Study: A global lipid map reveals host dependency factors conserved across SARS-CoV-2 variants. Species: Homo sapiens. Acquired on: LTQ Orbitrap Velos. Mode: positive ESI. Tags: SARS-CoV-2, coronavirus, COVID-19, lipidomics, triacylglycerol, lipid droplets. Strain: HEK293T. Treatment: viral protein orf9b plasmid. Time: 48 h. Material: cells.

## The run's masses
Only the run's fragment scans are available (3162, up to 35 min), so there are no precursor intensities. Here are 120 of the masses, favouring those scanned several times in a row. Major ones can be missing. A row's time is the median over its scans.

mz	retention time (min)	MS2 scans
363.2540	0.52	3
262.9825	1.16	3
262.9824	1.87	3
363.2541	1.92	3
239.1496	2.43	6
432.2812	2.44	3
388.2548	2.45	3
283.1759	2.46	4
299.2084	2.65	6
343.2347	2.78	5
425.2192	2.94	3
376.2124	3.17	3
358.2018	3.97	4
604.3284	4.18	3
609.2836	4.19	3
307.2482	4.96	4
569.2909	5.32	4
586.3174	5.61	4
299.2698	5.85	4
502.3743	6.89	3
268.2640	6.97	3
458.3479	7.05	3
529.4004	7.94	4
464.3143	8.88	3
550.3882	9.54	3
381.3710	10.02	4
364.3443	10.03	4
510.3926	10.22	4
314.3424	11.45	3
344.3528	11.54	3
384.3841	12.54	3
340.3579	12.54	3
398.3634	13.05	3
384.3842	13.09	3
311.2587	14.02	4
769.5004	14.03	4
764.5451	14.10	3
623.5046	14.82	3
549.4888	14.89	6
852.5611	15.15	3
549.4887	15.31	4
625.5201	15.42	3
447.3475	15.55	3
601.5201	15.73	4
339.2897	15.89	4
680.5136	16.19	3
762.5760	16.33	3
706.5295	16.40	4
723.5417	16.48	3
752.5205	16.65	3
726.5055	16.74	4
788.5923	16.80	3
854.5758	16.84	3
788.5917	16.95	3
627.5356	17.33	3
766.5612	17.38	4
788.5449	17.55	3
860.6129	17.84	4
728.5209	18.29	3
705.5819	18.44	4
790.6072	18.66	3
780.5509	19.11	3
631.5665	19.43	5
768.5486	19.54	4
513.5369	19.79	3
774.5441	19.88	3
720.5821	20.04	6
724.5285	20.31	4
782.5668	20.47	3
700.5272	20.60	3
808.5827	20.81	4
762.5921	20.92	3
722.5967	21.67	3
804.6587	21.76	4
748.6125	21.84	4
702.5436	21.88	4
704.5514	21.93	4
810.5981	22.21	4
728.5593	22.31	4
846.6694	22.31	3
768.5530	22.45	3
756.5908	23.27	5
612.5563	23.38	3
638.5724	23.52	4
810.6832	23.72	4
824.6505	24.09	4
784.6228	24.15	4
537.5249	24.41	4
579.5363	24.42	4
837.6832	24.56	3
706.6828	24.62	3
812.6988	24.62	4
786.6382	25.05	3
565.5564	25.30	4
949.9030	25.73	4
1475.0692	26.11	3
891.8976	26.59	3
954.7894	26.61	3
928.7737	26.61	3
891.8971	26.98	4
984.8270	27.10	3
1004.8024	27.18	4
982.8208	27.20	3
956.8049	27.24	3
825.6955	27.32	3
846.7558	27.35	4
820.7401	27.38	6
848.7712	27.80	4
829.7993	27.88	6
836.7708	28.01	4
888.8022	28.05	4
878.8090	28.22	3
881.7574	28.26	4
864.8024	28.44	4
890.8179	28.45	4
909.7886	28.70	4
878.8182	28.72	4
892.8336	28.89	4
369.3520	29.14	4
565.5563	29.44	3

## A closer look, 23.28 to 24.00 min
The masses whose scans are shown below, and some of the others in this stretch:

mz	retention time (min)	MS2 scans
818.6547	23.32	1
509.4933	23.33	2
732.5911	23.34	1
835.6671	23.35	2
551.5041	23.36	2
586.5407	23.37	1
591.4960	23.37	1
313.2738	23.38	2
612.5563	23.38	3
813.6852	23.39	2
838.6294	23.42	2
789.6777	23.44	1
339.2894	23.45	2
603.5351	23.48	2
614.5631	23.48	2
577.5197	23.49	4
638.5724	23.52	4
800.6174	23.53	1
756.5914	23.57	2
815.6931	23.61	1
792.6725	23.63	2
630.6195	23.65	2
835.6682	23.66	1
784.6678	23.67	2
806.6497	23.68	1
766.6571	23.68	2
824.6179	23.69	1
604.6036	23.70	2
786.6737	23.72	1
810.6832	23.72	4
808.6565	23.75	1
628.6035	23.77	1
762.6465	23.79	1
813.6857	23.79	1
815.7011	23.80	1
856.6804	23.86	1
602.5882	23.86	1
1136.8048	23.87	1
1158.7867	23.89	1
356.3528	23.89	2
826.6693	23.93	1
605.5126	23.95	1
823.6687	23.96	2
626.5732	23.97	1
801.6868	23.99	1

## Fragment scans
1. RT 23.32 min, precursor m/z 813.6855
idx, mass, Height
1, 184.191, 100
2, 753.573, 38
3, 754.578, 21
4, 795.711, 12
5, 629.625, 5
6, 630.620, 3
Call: Ion formula probably C47H94N2O6P+. A better scan would help confirm this. Much of the strong signal is not assigned to this ion.

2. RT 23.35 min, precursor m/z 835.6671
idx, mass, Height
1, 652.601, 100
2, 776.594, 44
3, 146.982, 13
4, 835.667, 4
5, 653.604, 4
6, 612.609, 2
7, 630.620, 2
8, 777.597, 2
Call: Lipid SM 42:2;O2 (C47H93N2O6P, [M+Na]+); chains and positions are not fixed.
Annotated peaks:
- 146.982 = C2H5NaO4P+
- 652.601 = C42H79NNaO2+
- 776.594 = C44H84NNaO6P+ (loss of C3H9N)
- 835.667 = precursor

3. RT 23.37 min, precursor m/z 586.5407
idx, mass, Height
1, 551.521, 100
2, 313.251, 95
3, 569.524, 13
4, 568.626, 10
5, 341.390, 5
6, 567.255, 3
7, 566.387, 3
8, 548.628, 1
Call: Ion formula probably C35H72NO5+. Much of the strong signal is not assigned to this ion.

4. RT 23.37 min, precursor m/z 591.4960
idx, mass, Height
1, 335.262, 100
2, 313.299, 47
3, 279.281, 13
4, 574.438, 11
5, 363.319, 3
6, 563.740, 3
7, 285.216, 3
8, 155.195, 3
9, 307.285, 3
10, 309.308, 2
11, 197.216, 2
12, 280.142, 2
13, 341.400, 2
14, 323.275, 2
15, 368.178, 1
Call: Ion formula probably C35H68NaO5+. This ion alone may not settle the call.

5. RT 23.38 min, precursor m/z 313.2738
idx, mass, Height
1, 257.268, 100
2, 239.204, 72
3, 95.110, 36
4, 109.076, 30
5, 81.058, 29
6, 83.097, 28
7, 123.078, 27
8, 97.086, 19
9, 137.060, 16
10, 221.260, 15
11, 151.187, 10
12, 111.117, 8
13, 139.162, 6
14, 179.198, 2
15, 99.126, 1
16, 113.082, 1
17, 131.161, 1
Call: The ion is C19H37O3+. A better scan would help confirm this. Much of the strong signal is not assigned to this ion.

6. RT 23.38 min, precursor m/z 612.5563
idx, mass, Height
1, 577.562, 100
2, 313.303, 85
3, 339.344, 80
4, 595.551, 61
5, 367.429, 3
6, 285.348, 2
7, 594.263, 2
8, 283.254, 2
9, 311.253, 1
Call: The ion is C37H74NO5+. A better scan would help confirm this. Much of the strong signal is not assigned to this ion.

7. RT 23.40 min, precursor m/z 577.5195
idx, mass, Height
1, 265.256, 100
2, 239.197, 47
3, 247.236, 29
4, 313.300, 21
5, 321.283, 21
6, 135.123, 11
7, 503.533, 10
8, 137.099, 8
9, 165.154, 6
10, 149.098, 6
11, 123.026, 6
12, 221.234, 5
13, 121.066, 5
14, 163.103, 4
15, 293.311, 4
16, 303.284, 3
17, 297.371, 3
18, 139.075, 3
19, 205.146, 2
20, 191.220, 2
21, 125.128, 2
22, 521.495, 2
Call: Ion formula probably C37H69O4+. A better scan would help confirm this. Much of the strong signal is not assigned to this ion.

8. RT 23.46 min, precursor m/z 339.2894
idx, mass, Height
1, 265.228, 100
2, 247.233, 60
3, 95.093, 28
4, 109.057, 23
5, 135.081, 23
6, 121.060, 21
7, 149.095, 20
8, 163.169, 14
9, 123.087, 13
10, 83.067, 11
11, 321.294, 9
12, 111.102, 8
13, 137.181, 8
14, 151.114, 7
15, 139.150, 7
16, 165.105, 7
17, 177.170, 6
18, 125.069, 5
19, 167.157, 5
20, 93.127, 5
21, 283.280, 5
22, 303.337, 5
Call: The ion is C21H39O3+. A better scan would help confirm this. Much of the strong signal is not assigned to this ion.

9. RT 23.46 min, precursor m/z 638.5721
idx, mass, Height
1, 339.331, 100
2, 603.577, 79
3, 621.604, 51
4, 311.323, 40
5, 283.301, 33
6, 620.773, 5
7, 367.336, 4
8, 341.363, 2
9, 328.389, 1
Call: The ion is C39H76NO5+. A better scan would help confirm this. Much of the strong signal is not assigned to this ion.

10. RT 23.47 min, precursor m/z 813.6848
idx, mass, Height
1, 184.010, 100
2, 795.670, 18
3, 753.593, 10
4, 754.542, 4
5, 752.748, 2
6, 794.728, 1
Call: Elutes with scan 2, and together they fit one molecule, C47H93N2O6P, as [M+Na]+ there and [M+H]+ here. The ion is then C47H94N2O6P+.

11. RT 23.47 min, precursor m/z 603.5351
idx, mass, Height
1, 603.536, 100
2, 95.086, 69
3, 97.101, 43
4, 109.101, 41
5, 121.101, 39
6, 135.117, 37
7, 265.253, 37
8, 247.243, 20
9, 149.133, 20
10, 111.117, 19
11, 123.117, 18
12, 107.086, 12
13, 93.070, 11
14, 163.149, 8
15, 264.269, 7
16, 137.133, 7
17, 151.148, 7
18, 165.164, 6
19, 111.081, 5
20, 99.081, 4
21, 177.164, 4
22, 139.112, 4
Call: Likely formula C39H72O5 ([M+H-H2O]+, ion C39H71O4+). Likely class: Glycerolipids.
Annotated peaks:
- 93.070 = C7H9+
- 95.086 = C7H11+
- 97.101 = C7H13+
- 99.081 = C6H11O+
- 107.086 = C8H11+
- 109.101 = C8H13+
- 111.081 = C7H11O+
- 111.117 = C8H15+
- 121.101 = C9H13+
- 123.117 = C9H15+
- 135.117 = C10H15+
- 137.133 = C10H17+
- 139.112 = C9H15O+
- 149.133 = C11H17+
- 151.148 = C11H19+
- 163.149 = C12H19+
- 165.164 = C12H21+
- 177.164 = C13H21+
- 247.243 = C18H31+
- 265.253 = C18H33O+
- 603.536 = precursor

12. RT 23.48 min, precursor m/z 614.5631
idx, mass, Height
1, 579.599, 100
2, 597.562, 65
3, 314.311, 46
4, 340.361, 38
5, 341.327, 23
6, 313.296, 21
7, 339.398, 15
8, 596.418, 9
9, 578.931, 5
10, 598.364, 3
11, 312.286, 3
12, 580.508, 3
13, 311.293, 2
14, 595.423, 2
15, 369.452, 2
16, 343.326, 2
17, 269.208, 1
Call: Ion formula probably C37H74NO5+. What was isolated is the M+2 isotope of that ion.

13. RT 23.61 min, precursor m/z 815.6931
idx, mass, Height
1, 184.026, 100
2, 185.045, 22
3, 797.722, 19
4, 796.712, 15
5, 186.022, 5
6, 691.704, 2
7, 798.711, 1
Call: Ion formula probably C47H94N2O6P+. What was isolated is the M+2 isotope of that ion.

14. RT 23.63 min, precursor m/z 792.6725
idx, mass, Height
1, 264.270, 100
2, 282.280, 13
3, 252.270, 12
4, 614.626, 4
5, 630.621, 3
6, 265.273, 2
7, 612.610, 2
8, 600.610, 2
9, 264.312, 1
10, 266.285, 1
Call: Likely the lipid HexCer 42:2;O2 (C48H91NO8, [M+H-H2O]+).
Annotated peaks:
- 252.270 = C17H34N+
- 264.270 = C18H34N+
- 282.280 = C18H36NO+
- 614.626 = C42H80NO+

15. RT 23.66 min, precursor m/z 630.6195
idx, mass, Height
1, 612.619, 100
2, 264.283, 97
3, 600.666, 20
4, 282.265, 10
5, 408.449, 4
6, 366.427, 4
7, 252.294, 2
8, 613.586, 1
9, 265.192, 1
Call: The ion is C42H80NO2+. A better scan would help confirm this. Much of the strong signal is not assigned to this ion.

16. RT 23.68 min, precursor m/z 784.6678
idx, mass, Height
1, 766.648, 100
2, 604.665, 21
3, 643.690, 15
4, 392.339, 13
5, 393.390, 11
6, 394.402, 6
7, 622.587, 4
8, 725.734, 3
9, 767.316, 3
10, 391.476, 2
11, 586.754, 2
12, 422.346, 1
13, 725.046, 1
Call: Ion formula probably C46H90NO8+. A better scan would help confirm this.

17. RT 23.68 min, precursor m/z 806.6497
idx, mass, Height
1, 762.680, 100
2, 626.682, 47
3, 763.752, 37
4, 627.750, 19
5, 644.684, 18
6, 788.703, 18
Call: Ion formula probably C46H89NNaO8+. This ion alone may not settle the call.

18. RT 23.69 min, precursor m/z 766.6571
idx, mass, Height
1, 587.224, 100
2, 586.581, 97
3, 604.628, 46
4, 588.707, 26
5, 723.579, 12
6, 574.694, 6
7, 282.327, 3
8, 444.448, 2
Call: The ion is C46H88NO7+. A better scan would help confirm this.

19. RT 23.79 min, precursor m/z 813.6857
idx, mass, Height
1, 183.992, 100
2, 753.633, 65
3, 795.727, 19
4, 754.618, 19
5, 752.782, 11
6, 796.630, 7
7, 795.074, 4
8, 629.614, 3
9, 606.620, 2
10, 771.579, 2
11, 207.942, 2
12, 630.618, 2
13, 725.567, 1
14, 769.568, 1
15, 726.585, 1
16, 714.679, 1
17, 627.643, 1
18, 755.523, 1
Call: Ion formula probably C47H94N2O6P+. A better scan would help confirm this.

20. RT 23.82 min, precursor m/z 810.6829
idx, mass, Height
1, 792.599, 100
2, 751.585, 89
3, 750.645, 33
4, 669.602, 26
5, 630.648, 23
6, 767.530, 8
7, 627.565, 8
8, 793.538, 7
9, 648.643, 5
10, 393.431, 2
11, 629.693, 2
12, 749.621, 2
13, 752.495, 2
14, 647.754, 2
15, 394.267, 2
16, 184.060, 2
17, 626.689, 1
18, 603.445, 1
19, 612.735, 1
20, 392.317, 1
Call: Ion formula probably C48H92NO8+. A better scan would help confirm this. Much of the strong signal is not assigned to this ion.

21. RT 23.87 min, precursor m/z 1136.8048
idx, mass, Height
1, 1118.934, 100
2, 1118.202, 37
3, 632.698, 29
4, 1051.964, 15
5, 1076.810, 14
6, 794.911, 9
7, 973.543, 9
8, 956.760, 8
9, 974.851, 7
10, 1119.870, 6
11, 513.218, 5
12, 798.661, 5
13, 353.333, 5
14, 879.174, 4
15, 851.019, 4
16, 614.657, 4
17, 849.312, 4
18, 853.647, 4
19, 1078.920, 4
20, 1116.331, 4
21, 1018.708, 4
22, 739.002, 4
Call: Ion formula probably C60H114NO18+. A better scan would help confirm this. Much of the strong signal is not assigned to this ion.

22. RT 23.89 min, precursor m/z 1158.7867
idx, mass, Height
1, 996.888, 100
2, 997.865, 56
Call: Ion formula probably C60H113NNaO18+. This ion alone may not settle the call.

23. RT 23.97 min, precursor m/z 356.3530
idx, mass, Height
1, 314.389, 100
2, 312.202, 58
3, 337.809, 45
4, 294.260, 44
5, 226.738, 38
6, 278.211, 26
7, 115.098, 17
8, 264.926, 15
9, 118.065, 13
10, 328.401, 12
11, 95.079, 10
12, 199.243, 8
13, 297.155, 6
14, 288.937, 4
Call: Ion formula probably C22H46NO2+. Much of the strong signal is not assigned to this ion.

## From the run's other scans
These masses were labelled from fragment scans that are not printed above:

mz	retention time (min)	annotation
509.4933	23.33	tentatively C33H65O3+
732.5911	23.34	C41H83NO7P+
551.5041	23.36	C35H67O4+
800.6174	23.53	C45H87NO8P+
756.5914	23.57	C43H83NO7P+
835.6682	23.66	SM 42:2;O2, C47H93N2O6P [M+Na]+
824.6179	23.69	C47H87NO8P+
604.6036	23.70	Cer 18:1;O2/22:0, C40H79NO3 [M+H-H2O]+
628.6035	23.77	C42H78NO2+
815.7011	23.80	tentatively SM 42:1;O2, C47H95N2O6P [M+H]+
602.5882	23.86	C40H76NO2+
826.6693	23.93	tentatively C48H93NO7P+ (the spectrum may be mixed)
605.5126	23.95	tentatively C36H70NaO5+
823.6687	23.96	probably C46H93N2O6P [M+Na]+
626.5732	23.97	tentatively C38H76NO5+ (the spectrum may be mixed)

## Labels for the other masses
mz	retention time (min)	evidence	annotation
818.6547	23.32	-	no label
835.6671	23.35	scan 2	SM 42:2;O2, C47H93N2O6P [M+Na]+
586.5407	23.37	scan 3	tentatively C35H72NO5+ (the spectrum may be mixed)
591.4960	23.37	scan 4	tentatively C35H68NaO5+
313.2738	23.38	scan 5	probably C19H37O3+ (the spectrum may be mixed)
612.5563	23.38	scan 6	probably C37H74NO5+ (the spectrum may be mixed)
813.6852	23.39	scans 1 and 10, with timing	probably [M+H]+ of the molecule that gives 835.6671 (SM 42:2;O2)
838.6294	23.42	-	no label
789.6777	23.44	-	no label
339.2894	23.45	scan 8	probably C21H39O3+ (the spectrum may be mixed)
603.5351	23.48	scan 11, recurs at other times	probably C39H72O5 [M+H-H2O]+ (perhaps background, or a peak's tail)
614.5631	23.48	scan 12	perhaps an isotope peak of C37H74NO5+
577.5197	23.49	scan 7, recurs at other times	tentatively C37H69O4+ (the spectrum may be mixed) (perhaps background, or a peak's tail)
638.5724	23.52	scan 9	probably C39H76NO5+ (the spectrum may be mixed)
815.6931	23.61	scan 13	perhaps an isotope peak of C47H94N2O6P+
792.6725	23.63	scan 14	likely HexCer 42:2;O2, C48H91NO8 [M+H-H2O]+
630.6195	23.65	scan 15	probably C42H80NO2+ (the spectrum may be mixed)
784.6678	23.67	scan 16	tentatively C46H90NO8+
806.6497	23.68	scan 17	tentatively C46H89NNaO8+
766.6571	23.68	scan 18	probably C46H88NO7+
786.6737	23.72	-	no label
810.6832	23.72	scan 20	tentatively C48H92NO8+ (the spectrum may be mixed)
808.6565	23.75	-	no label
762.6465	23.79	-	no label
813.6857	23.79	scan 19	tentatively C47H94N2O6P+
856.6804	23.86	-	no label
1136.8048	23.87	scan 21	tentatively C60H114NO18+ (the spectrum may be mixed)
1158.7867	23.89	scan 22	tentatively C60H113NNaO18+
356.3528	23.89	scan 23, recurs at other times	tentatively C22H46NO2+ (the spectrum may be mixed) (perhaps background, or a peak's tail)
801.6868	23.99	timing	probably [M+H]+ of the molecule that gives 823.6687 (C46H93N2O6P)

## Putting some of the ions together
- At 23.35 min, 2 masses probably come from one molecule, SM 42:2;O2 (C47H93N2O6P): 835.6671 [M+Na]+ and 813.6852 [M+H]+.
- At 23.96 min, 2 masses probably come from one molecule, C46H93N2O6P: 823.6687 [M+Na]+ and 801.6868 [M+H]+.